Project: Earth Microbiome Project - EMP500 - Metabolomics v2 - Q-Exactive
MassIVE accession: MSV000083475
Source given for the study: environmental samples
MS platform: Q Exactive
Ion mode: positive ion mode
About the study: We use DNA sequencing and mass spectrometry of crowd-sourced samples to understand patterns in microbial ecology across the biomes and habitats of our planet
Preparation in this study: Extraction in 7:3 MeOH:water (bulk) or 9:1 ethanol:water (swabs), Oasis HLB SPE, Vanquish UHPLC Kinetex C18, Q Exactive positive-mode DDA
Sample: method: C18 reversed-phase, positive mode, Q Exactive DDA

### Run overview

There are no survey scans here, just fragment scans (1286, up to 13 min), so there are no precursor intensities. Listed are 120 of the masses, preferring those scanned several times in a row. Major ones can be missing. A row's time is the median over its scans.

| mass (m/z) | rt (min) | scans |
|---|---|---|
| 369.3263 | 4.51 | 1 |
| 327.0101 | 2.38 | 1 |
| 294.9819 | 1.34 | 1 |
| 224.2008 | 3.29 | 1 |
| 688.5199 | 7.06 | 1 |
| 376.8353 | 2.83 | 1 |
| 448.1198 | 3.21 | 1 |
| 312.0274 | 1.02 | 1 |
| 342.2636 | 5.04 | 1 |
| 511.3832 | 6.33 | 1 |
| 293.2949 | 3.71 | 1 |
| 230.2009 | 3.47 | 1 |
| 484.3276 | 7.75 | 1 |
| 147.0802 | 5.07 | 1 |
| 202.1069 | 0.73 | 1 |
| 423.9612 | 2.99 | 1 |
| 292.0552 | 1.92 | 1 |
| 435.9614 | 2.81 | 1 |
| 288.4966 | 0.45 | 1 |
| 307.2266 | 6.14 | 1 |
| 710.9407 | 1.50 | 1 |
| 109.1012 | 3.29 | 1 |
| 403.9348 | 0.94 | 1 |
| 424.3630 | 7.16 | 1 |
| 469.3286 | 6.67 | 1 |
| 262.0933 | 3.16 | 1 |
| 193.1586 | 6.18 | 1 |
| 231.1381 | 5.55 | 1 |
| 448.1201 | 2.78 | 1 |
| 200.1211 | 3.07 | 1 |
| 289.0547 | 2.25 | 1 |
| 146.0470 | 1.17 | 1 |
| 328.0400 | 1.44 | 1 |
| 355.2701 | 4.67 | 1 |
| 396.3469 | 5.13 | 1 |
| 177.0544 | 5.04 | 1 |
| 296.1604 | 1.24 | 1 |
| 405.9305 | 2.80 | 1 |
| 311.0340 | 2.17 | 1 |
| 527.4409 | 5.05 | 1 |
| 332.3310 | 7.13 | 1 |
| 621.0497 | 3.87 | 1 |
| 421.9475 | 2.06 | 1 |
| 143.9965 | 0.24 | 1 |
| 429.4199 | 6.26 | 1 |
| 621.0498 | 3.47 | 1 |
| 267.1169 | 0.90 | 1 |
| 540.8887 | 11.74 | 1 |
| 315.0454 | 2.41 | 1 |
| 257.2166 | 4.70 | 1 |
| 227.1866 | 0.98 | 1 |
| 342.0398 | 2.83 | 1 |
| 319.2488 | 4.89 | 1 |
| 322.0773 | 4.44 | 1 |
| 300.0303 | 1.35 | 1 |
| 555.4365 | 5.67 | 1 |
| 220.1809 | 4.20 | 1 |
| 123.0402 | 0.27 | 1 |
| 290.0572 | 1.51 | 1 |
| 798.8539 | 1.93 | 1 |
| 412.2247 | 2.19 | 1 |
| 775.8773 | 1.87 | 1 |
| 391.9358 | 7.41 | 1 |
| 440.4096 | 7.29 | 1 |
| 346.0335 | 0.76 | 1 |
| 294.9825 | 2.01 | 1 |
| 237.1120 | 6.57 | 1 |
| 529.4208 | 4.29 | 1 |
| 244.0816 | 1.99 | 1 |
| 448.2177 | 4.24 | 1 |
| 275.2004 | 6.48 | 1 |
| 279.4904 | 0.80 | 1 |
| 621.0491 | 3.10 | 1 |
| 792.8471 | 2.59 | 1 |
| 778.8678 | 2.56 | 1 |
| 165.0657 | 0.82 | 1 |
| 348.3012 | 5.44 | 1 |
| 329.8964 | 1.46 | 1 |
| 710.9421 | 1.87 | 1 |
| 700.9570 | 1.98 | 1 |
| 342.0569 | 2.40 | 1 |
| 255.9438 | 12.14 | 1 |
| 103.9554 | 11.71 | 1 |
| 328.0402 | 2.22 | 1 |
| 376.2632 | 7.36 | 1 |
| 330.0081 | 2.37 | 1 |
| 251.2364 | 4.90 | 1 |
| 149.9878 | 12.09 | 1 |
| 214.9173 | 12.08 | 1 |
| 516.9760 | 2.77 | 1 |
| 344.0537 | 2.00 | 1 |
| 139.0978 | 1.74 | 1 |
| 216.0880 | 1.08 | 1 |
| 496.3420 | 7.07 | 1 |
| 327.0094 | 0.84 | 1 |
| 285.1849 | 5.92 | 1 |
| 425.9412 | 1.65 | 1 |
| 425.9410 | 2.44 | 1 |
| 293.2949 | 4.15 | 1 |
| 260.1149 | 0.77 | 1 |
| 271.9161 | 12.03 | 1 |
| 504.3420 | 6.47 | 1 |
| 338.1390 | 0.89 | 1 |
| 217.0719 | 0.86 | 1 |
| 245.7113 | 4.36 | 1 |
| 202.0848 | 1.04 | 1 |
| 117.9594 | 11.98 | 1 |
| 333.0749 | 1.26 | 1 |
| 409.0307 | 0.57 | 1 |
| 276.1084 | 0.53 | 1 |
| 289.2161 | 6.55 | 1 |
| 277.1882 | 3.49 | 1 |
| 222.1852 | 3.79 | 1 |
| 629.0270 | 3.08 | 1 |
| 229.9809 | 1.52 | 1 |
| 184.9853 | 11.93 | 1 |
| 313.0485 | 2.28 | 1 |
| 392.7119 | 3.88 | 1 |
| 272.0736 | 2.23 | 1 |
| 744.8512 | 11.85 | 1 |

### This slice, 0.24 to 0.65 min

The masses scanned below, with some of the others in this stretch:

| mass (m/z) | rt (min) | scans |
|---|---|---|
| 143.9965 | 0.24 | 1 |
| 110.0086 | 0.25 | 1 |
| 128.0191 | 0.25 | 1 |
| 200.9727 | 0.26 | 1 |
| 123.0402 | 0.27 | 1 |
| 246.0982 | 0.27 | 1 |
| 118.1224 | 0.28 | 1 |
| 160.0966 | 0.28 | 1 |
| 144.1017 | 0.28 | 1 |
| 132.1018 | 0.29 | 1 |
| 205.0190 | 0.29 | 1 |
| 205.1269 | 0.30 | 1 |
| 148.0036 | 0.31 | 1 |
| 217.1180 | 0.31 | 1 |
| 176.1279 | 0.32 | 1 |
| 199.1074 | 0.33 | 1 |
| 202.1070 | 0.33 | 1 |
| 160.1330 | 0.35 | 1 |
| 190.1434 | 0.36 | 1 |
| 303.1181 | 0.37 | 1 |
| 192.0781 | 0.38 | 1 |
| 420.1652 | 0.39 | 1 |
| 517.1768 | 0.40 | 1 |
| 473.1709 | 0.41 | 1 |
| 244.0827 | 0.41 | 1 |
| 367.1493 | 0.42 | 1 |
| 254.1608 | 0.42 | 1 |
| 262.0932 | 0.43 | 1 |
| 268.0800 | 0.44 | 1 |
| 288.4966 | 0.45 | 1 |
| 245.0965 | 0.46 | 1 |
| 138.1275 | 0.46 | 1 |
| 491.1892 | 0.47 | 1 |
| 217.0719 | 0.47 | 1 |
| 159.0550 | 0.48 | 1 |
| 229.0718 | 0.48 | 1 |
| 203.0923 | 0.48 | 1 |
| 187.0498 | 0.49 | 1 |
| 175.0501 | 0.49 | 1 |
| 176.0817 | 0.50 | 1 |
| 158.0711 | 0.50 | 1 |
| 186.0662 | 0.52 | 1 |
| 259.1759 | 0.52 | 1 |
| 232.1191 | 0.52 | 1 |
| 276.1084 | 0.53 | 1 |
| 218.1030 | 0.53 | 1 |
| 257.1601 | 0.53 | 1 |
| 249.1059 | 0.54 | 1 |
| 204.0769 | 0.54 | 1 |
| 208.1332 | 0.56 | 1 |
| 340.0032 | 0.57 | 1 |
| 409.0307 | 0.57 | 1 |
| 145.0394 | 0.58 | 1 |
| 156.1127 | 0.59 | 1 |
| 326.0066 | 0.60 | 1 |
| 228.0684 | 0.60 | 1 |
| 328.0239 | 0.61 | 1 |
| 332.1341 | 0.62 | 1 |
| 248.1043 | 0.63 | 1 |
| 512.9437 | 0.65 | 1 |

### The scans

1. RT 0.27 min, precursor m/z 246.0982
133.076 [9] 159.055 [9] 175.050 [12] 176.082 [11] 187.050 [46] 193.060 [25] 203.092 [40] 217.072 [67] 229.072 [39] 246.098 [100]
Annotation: Likely formula C11H11N5O2 ([M+H]+, ion C11H12N5O2+). (p = 1.00).
Structure candidates for C11H11N5O2 [M+H]+, most likely first: N=C1NC(=O)C(=C2CCNC(=O)c3[nH]ccc32)N1 0.50; NC1=NC(=C2CNC(=O)c3[nH]ccc3C2)C(=O)N1 0.06; not listed 0.44
Peaks: 246.098 = C11H12N5O2+ (precursor); 229.072 = C11H9N4O2+ (NH3 lost); 217.072 = C10H9N4O2+ (CH3N lost); 203.092 = C10H11N4O+ (HNCO lost); 187.050 = C10H7N2O2+ (CH5N3 lost); 176.082 = C9H10N3O+ (C2H2N2O lost); 175.050 = C9H7N2O2+ (C2H5N3 lost); 159.055 = C9H7N2O+ (C2H5N3O lost); 133.076 = C8H9N2+

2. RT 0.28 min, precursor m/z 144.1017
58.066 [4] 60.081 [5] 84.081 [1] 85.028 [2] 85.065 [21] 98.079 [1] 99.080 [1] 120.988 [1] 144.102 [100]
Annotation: The ion is C7H14NO2+. (p = 1.00).
Peaks: 144.102 = C7H14NO2+ (precursor); 99.080 = C6H11O+ (CH3NO lost); 85.065 = C5H9O+ (C2H5NO lost); 85.028 = C4H5O2+ (C3H9N lost); 84.081 = C5H10N+ (C2H4O2 lost); 60.081 = C3H10N+ (C4H4O2 lost); 58.066 = C3H8N+ (C4H6O2 lost)

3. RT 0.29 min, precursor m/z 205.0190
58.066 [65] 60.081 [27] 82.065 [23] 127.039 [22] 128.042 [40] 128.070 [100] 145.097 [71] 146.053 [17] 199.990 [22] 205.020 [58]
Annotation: No confident match or formula.

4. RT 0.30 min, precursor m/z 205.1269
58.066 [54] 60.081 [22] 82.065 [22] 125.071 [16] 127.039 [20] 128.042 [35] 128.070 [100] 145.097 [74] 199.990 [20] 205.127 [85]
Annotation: No annotation.

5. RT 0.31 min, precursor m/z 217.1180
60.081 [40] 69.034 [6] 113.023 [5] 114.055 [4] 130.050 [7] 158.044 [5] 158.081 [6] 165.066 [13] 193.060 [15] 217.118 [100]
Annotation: The ion is C9H17N2O4+. (p = 1.00). Likely class: Carboxylic acids and derivatives.
Peaks: 217.118 = C9H17N2O4+ (precursor); 165.066 = C8H9N2O2+; 158.081 = C7H12NO3+ (C2H5NO lost); 158.044 = C6H8NO4+ (C3H9N lost); 130.050 = C5H8NO3+ (C4H9NO lost); 114.055 = C5H8NO2+; 113.023 = C5H5O3+; 69.034 = C4H5O+; 60.081 = C3H10N+

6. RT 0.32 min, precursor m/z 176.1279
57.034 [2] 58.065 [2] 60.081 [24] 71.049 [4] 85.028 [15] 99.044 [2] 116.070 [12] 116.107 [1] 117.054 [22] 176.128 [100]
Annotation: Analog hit: Carnitine | C[N+](C)(C)CC(O)CC(=O)O | [M]+ | delta +14.0157 | +CH2. Ion formula C8H18NO3+. Suggests one more CH2 (methylated form or homolog). The scaffold is a hypothesis.
Peaks: 176.128 = C8H18NO3+ (precursor); 117.054 = C5H9O3+ (C3H9N lost); 116.107 = C6H14NO+ (C2H4O2 lost); 116.070 = C5H10NO2+ (C3H8O lost); 99.044 = C5H7O2+; 85.028 = C4H5O2+; 71.049 = C4H7O+; 60.081 = C3H10N+; 58.065 = C3H8N+; 57.034 = C3H5O+

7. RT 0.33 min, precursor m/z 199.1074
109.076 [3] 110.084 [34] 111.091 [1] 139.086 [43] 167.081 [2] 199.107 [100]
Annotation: The ion is C9H15N2O3+. (p = 1.00).
Peaks: 199.107 = C9H15N2O3+ (precursor); 139.086 = C7H11N2O+ (C2H4O2 lost); 109.076 = C6H9N2+ (C3H6O3 lost)

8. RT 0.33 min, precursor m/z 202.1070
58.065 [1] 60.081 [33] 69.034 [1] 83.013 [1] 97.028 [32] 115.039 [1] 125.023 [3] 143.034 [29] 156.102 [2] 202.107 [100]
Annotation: The ion is C9H16NO4+. (p = 0.99).
Structure candidates, most likely first: [(2R,3R)-2,3-dicarboxycyclopropyl]methyl-trimethylazanium, C[N+](C)(C)CC1C(C(=O)[O-])C1C(=O)O as [M+H]+ 0.18; C[N+](C)(C)CCC(=CC(=O)O)C(=O)O as [M]+ (in silico) 0.04; not listed 0.78
Peaks: 202.107 = C9H16NO4+ (precursor); 156.102 = C8H14NO2+ (CH2O2 lost); 143.034 = C6H7O4+ (C3H9N lost); 125.023 = C6H5O3+; 115.039 = C5H7O3+ (C4H9NO lost); 97.028 = C5H5O2+; 69.034 = C4H5O+; 60.081 = C3H10N+

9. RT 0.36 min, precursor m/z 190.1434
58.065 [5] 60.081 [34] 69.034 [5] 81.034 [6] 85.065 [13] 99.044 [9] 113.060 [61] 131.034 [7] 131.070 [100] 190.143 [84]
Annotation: The ion is C9H20NO3+. (p = 1.00).
Structure candidates for C9H20NO3 [M]+, most likely first: COC(=O)CCC(O)C[N+](C)(C)C (in silico) 0.09; COC(=O)CC(O)CC[N+](C)(C)C (in silico) 0.06; not listed 0.85
Peaks: 190.143 = C9H20NO3+ (precursor); 131.070 = C6H11O3+ (C3H9N lost); 113.060 = C6H9O2+; 99.044 = C5H7O2+; 85.065 = C5H9O+; 81.034 = C5H5O+; 69.034 = C4H5O+; 60.081 = C3H10N+; 58.065 = C3H8N+

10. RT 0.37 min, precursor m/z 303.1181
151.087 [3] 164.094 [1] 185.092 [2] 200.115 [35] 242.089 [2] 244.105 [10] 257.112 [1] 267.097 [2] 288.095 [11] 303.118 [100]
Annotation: Likely formula C12H18N2O7 ([M+H]+, ion C12H19N2O7+). (p = 0.97). Likely class: Carboxylic acids and derivatives.
Structure candidates for C12H18N2O7 [M+H]+, most likely first: Mycosporine-2-glycine, COC1=C(NCC(=O)O)CC(O)(CO)CC1=NCC(=O)O 0.35; CNC1=C(OC)C(=NC(C(=O)O)C(=O)O)CC(O)(CO)C1 (in silico) 0.05; CCN=C1CC(O)(C(=O)O)C(O)C(NCC(=O)O)=C1OC (in silico) 0.03; not listed 0.57
Peaks: 303.118 = C12H19N2O7+ (precursor); 288.095 = C11H16N2O7+•; 267.097 = C12H15N2O5+ (2 H2O lost); 257.112 = C11H17N2O5+ (CH2O2 lost); 244.105 = C10H16N2O5+•; 185.092 = C8H13N2O3+; 151.087 = C8H11N2O+

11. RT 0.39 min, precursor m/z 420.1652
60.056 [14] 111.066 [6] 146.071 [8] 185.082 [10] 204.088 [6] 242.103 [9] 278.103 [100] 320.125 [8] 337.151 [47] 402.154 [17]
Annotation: Tentative composition C17H23ClN9O2+. (p = 0.63).
Structure candidates for C17H22ClN9O2 [M+H]+, most likely first: Palau'amine, NCC1C2CN3C(=O)c4cccn4C4N=C(N)NC43C2C2(N=C(N)NC2O)C1Cl 0.15; styloguanidine, N=C1NC(O)C2(N1)C(Cl)C(CN)C1CN3C(=O)c4[nH]ccc4C4NC(=N)NC43C12 0.03; not listed 0.82
Peaks: 402.154 = C17H21ClN9O+ (H2O lost); 337.151 = C16H17N8O+; 278.103 = C15H12N5O+; 242.103 = C12H12N5O+; 204.088 = C9H10N5O+; 185.082 = C10H9N4+; 146.071 = C8H8N3+; 111.066 = C4H7N4+

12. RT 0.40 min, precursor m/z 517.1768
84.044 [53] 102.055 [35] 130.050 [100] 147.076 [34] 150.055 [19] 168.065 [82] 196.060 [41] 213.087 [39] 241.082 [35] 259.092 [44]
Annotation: Tentative composition C20H29N4O12+. (p = 0.80). Likely class: Carboxylic acids and derivatives.
Peaks: 259.092 = C10H15N2O6+; 241.082 = C10H13N2O5+; 213.087 = C9H13N2O4+; 196.060 = C9H10NO4+; 168.065 = C8H10NO3+; 150.055 = C8H8NO2+; 147.076 = C5H11N2O3+; 130.050 = C5H8NO3+; 102.055 = C4H8NO2+; 84.044 = C4H6NO+

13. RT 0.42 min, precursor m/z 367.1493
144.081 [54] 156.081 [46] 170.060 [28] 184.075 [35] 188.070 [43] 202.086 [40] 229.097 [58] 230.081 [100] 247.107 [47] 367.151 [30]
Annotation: Ion C17H23N2O7+; neutral C17H22N2O7, RDBE 8; structure open.
Peaks: 367.151 = C17H23N2O7+ (precursor); 247.107 = C13H15N2O3+; 230.081 = C13H12NO3+; 229.097 = C13H13N2O2+; 202.086 = C12H12NO2+; 188.070 = C11H10NO2+; 184.075 = C12H10NO+; 170.060 = C11H8NO+; 156.081 = C11H10N+; 144.081 = C10H10N+

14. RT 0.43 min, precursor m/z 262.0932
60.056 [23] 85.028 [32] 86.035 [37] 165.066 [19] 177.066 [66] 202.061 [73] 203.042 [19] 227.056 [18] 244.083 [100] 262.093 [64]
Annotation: Likely formula C11H11N5O3 ([M+H]+, ion C11H12N5O3+). (p = 0.85).
Peaks: 262.093 = C11H12N5O3+ (precursor); 244.083 = C11H10N5O2+ (H2O lost); 227.056 = C11H7N4O2+ (H2O + NH3 lost); 202.061 = C10H8N3O2+ (CH4N2O lost); 177.066 = C9H9N2O2+ (C2H3N3O lost); 165.066 = C8H9N2O2+ (C3H3N3O lost); 85.028 = C4H5O2+

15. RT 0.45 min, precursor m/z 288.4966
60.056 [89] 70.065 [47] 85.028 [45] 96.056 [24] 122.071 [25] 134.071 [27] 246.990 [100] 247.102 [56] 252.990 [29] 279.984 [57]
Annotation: Small ions: 85.028 C4H5O2+, 70.065 C4H8N+. Possible markers: 70.065 (proline immonium).

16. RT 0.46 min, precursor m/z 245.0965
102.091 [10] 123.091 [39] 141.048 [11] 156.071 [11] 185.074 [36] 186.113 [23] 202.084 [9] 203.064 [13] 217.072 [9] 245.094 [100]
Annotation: Small ions: 123.091 C7H11N2+, 102.091 C5H12NO+.

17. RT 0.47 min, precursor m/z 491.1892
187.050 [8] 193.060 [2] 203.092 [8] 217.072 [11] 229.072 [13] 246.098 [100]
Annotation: The ion is C22H23N10O4+. (p = 0.98).
Peaks: 246.098 = C11H12N5O2+; 229.072 = C11H9N4O2+; 217.072 = C10H9N4O2+; 203.092 = C10H11N4O+; 187.050 = C10H7N2O2+

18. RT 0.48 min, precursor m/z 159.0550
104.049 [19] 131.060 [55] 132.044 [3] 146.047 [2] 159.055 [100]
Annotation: The ion is C9H7N2O+. (p = 1.00).
Peaks: 159.055 = C9H7N2O+ (precursor); 132.044 = C8H6NO+ (HCN lost); 131.060 = C8H7N2+ (CO lost); 104.049 = C7H6N+ (C2HNO lost)

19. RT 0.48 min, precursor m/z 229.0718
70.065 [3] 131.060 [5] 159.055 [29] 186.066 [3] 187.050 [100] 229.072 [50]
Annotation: The ion is C11H9N4O2+. (p = 1.00).
Peaks: 229.072 = C11H9N4O2+ (precursor); 187.050 = C10H7N2O2+ (CH2N2 lost); 159.055 = C9H7N2O+ (C2H2N2O lost); 131.060 = C8H7N2+ (C3H2N2O2 lost)

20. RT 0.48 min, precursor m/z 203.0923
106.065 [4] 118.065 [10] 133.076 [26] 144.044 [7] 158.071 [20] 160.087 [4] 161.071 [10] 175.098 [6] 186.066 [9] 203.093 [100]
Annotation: The ion is C10H11N4O+. (p = 1.00).
Peaks: 203.093 = C10H11N4O+ (precursor); 186.066 = C10H8N3O+ (NH3 lost); 175.098 = C9H11N4+ (CO lost); 161.071 = C9H9N2O+ (CH2N2 lost); 160.087 = C9H10N3+ (HNCO lost); 158.071 = C9H8N3+ (CH3NO lost); 144.044 = C9H6NO+ (CH5N3 lost); 133.076 = C8H9N2+ (C2H2N2O lost); 118.065 = C8H8N+ (C2H3N3O lost); 106.065 = C7H8N+ (C3H3N3O lost)

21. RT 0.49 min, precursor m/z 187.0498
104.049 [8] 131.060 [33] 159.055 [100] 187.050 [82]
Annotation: The ion is C10H7N2O2+. (p = 0.99).
Peaks: 187.050 = C10H7N2O2+ (precursor); 159.055 = C9H7N2O+ (CO lost); 131.060 = C8H7N2+ (C2O2 lost); 104.049 = C7H6N+ (C3HNO2 lost)

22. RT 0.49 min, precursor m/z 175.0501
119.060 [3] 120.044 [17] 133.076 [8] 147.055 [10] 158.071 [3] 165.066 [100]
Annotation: Tentative composition C9H7N2O2+. Much of the strong signal is not assigned to this ion.

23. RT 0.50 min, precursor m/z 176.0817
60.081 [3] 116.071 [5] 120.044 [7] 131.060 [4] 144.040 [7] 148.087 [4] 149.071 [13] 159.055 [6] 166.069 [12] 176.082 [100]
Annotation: The ion is C9H10N3O+. (p = 0.98).
Peaks: 176.082 = C9H10N3O+ (precursor); 159.055 = C9H7N2O+ (NH3 lost); 149.071 = C8H9N2O+ (HCN lost); 148.087 = C8H10N3+ (CO lost); 131.060 = C8H7N2+ (CH3NO lost); 120.044 = C7H6NO+ (C2H4N2 lost)

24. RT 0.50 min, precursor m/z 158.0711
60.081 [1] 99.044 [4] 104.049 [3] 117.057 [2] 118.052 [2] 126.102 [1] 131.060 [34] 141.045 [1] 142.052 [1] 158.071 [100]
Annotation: The ion is C9H8N3+. (p = 1.00).
Peaks: 158.071 = C9H8N3+ (precursor); 131.060 = C8H7N2+ (HCN lost); 104.049 = C7H6N+ (C2H2N2 lost)

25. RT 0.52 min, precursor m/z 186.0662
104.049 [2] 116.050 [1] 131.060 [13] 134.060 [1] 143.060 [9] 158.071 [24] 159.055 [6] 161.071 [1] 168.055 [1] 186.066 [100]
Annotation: The ion is C10H8N3O+. (p = 1.00).
Peaks: 186.066 = C10H8N3O+ (precursor); 168.055 = C10H6N3+ (H2O lost); 159.055 = C9H7N2O+ (HCN lost); 158.071 = C9H8N3+ (CO lost); 143.060 = C9H7N2+ (HNCO lost); 131.060 = C8H7N2+ (C2HNO lost); 116.050 = C8H6N+ (C2H2N2O lost); 104.049 = C7H6N+ (C3H2N2O lost)

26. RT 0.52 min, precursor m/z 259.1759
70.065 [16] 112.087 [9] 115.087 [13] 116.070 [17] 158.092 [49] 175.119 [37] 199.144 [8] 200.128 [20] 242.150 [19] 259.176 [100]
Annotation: [M+H]+ of Arg-C5:0 (C11H22N4O3); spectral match. CCCCC(=O)NC(CCCNC(=N)N)C(=O)O.
Peaks: 259.176 = C11H23N4O3+ (precursor); 242.150 = C11H20N3O3+ (NH3 lost); 200.128 = C10H18NO3+ (piece *CCCC(NC(=O)CCCC)C(=O)O); 199.144 = C10H19N2O2+ (CH4N2O lost); 175.119 = C6H15N4O2+ (piece *NC(CCCNC(=N)N)C(=O)O); 158.092 = C6H12N3O2+ (piece *C(CCCNC(=N)N)C(=O)O); 116.070 = C5H10NO2+; 115.087 = C5H11N2O+; 112.087 = C5H10N3+; 70.065 = C4H8N+

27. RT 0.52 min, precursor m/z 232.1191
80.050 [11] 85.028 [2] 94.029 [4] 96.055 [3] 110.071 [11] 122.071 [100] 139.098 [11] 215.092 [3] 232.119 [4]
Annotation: [M+H]+ of C11H13N5O; a weak lead is Nc1ncc(C=CCNC(=O)c2ccc[nH]2)[nH]1 or something close to it. (p = 0.52). Likely class: Carboxylic acids and derivatives.
Structure candidates for C11H13N5O [M+H]+, most likely first: Nc1ncc(C=CCNC(=O)c2ccc[nH]2)[nH]1 0.34; not listed 0.66
Peaks: 232.119 = C11H14N5O+ (precursor); 139.098 = C6H11N4+ (C5H3NO lost); 122.071 = C6H8N3+; 110.071 = C5H8N3+; 80.050 = C5H6N+

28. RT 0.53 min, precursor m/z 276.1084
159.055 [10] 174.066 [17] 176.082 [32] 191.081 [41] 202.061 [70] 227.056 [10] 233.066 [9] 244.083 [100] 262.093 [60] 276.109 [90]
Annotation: Likely formula C12H13N5O3 ([M+H]+, ion C12H14N5O3+). (p = 0.91).
Peaks: 276.109 = C12H14N5O3+ (precursor); 262.093 = C11H12N5O3+ (CH2 lost); 244.083 = C11H10N5O2+ (CH4O lost); 233.066 = C10H9N4O3+ (C2H5N lost); 227.056 = C11H7N4O2+; 202.061 = C10H8N3O2+ (C2H6N2O lost); 191.081 = C10H11N2O2+ (C2H3N3O lost); 176.082 = C9H10N3O+; 174.066 = C9H8N3O+; 159.055 = C9H7N2O+

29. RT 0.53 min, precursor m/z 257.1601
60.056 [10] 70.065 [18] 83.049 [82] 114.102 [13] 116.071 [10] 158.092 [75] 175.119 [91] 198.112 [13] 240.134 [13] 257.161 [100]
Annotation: Likely formula C11H20N4O3 ([M+H]+, ion C11H21N4O3+). (p = 0.96). Likely class: Carboxylic acids and derivatives.
Peaks: 257.161 = C11H21N4O3+ (precursor); 240.134 = C11H18N3O3+ (NH3 lost); 198.112 = C10H16NO3+ (CH5N3 lost); 175.119 = C6H15N4O2+ (C5H6O lost); 158.092 = C6H12N3O2+ (C5H9NO lost); 116.071 = C5H10NO2+; 114.102 = C5H12N3+; 83.049 = C5H7O+; 70.065 = C4H8N+

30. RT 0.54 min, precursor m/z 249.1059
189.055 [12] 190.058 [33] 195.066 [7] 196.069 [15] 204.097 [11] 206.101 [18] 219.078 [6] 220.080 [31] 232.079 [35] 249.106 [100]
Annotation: Mass differences fit NH3 to 232.079, HNCO to 206.101.

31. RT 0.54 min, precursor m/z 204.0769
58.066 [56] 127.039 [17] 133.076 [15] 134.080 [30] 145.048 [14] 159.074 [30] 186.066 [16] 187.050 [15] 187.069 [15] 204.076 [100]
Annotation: The ion is C10H10N3O2+. Another ion of the same compound would help confirm this.

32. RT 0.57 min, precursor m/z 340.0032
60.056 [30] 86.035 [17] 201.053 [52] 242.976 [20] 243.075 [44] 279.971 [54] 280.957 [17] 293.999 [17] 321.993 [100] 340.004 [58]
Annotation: Likely formula C11H10BrN5O3 ([M+H]+, ion C11H11BrN5O3+). (p = 0.98).
Peaks: 340.004 = C11H11BrN5O3+ (precursor); 321.993 = C11H9BrN5O2+ (H2O lost); 293.999 = C10H9BrN5O+ (CH2O2 lost); 279.971 = C10H7BrN3O2+ (CH4N2O lost); 243.075 = C11H9N5O2+•; 242.976 = C8H8BrN2O2+ (C3H3N3O lost); 201.053 = C10H7N3O2+•

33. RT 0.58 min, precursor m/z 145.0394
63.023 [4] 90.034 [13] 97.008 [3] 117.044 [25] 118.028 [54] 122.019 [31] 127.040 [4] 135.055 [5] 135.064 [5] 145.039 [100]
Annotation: Likely formula C8H4N2O ([M+H]+, ion C8H5N2O+). (p = 0.95).
Peaks: 145.039 = C8H5N2O+ (precursor); 118.028 = C7H4NO+ (HCN lost); 117.044 = C7H5N2+ (CO lost); 90.034 = C6H4N+ (C2HNO lost); 63.023 = C5H3+ (C3H2N2O lost)

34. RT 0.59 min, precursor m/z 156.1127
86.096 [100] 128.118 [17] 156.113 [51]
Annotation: Likely formula C7H13N3O ([M+H]+, ion C7H14N3O+). (p = 0.98).
Structure candidates for C7H13N3O [M+H]+, most likely first: 2-amino-4-butyl-1,4-dihydroimidazol-5-one, CCCCC1N=C(N)NC1=O 0.15; 2-amino-4,4-diethyl-1H-imidazol-5-one, CCC1(CC)N=C(N)NC1=O 0.10; 2-amino-4-(2-methylpropyl)-1,4-dihydroimidazol-5-one, CC(C)CC1N=C(N)NC1=O 0.05; not listed 0.70
Peaks: 156.113 = C7H14N3O+ (precursor); 128.118 = C6H14N3+ (CO lost); 86.096 = C5H12N+ (C2H2N2O lost)

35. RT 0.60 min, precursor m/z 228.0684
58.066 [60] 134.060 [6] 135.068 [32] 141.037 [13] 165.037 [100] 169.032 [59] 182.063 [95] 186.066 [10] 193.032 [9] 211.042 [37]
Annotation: Formula only (level 4): C10H13NO3S, [M+H]+.
Peaks: 211.042 = C10H11O3S+ (NH3 lost); 193.032 = C10H9O2S+ (H2O + NH3 lost); 182.063 = C9H12NOS+ (CH2O2 lost); 169.032 = C8H9O2S+ (C2H5NO lost); 165.037 = C9H9OS+ (CH5NO2 lost); 141.037 = C7H9OS+ (C3H5NO2 lost); 135.068 = C8H9NO+•; 134.060 = C8H8NO+ (C2H6O2S lost); 58.066 = C3H8N+

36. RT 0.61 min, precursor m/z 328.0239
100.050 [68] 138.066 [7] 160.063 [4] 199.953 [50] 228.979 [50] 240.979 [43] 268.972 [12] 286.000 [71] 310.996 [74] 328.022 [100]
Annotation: Small ions: 138.066 C6H8N3O+, 100.050 C3H6N3O+. Formula candidates: C11H10N3O7S+ 0.44.

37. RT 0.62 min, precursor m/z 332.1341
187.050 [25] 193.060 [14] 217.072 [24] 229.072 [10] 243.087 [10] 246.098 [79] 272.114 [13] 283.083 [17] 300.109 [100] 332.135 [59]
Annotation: Mass differences fit CH4O to 300.109, C2H4O2 to 272.114.

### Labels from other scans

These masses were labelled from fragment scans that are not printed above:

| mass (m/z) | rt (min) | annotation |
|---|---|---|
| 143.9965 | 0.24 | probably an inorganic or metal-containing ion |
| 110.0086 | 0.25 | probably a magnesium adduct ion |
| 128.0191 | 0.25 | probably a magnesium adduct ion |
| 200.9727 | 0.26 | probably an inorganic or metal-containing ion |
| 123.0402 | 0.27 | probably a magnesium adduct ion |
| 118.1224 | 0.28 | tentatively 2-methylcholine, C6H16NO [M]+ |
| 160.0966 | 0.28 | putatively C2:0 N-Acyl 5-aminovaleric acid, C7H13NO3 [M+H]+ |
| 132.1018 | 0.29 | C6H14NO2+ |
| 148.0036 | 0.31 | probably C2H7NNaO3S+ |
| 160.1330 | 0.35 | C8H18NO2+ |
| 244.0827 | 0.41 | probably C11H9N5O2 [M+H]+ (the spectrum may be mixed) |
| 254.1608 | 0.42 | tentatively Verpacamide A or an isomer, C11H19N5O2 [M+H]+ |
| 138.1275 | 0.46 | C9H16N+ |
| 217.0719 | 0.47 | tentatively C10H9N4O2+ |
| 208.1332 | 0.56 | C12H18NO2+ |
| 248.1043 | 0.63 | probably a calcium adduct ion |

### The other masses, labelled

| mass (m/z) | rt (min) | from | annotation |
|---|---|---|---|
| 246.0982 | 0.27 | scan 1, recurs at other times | probably C11H11N5O2 [M+H]+ (perhaps background, or a peak's tail) |
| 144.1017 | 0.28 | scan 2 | C7H14NO2+ |
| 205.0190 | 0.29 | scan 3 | unknown |
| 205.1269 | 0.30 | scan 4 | unknown |
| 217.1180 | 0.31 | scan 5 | C9H17N2O4+ |
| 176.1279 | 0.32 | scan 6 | C8H18NO3+ |
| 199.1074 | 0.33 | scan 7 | C9H15N2O3+ |
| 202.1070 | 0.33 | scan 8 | C9H16NO4+ |
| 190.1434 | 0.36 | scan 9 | C9H20NO3+ |
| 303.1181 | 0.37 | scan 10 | probably C12H18N2O7 [M+H]+ |
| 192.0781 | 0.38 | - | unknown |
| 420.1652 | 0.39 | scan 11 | tentatively C17H23ClN9O2+ |
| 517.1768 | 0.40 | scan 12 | tentatively C20H29N4O12+ |
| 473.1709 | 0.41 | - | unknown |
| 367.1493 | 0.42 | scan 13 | C17H23N2O7+ |
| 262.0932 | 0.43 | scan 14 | probably C11H11N5O3 [M+H]+ |
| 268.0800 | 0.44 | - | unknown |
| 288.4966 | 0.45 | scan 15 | unknown |
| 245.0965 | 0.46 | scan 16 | unknown |
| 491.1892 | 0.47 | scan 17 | C22H23N10O4+ |
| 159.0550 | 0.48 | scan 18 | C9H7N2O+ |
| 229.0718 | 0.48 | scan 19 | C11H9N4O2+ |
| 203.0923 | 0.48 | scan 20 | C10H11N4O+ |
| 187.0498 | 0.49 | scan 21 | C10H7N2O2+ |
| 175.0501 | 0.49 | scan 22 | tentatively C9H7N2O2+ (the spectrum may be mixed) |
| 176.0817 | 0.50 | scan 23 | C9H10N3O+ |
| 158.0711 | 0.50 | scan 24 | C9H8N3+ |
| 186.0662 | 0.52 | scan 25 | C10H8N3O+ |
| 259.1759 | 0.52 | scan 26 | putatively Arg-C5:0, C11H22N4O3 [M+H]+ |
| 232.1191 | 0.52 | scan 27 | tentatively Nc1ncc(C=CCNC(=O)c2ccc[nH]2)[nH]1 or an isomer, C11H13N5O [M+H]+ |
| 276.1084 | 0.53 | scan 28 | probably C12H13N5O3 [M+H]+ |
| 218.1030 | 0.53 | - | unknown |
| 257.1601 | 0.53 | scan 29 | probably C11H20N4O3 [M+H]+ |
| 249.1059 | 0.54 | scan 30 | unknown |
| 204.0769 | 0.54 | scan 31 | probably C10H10N3O2+ |
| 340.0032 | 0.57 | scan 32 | probably C11H10BrN5O3 [M+H]+ |
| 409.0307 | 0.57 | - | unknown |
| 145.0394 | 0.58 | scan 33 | probably C8H4N2O [M+H]+ |
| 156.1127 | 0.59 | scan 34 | probably C7H13N3O [M+H]+ |
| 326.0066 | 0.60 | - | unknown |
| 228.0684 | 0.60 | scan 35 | probably C10H13NO3S [M+H]+ |
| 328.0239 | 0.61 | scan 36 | unknown |
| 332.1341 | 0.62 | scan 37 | unknown |
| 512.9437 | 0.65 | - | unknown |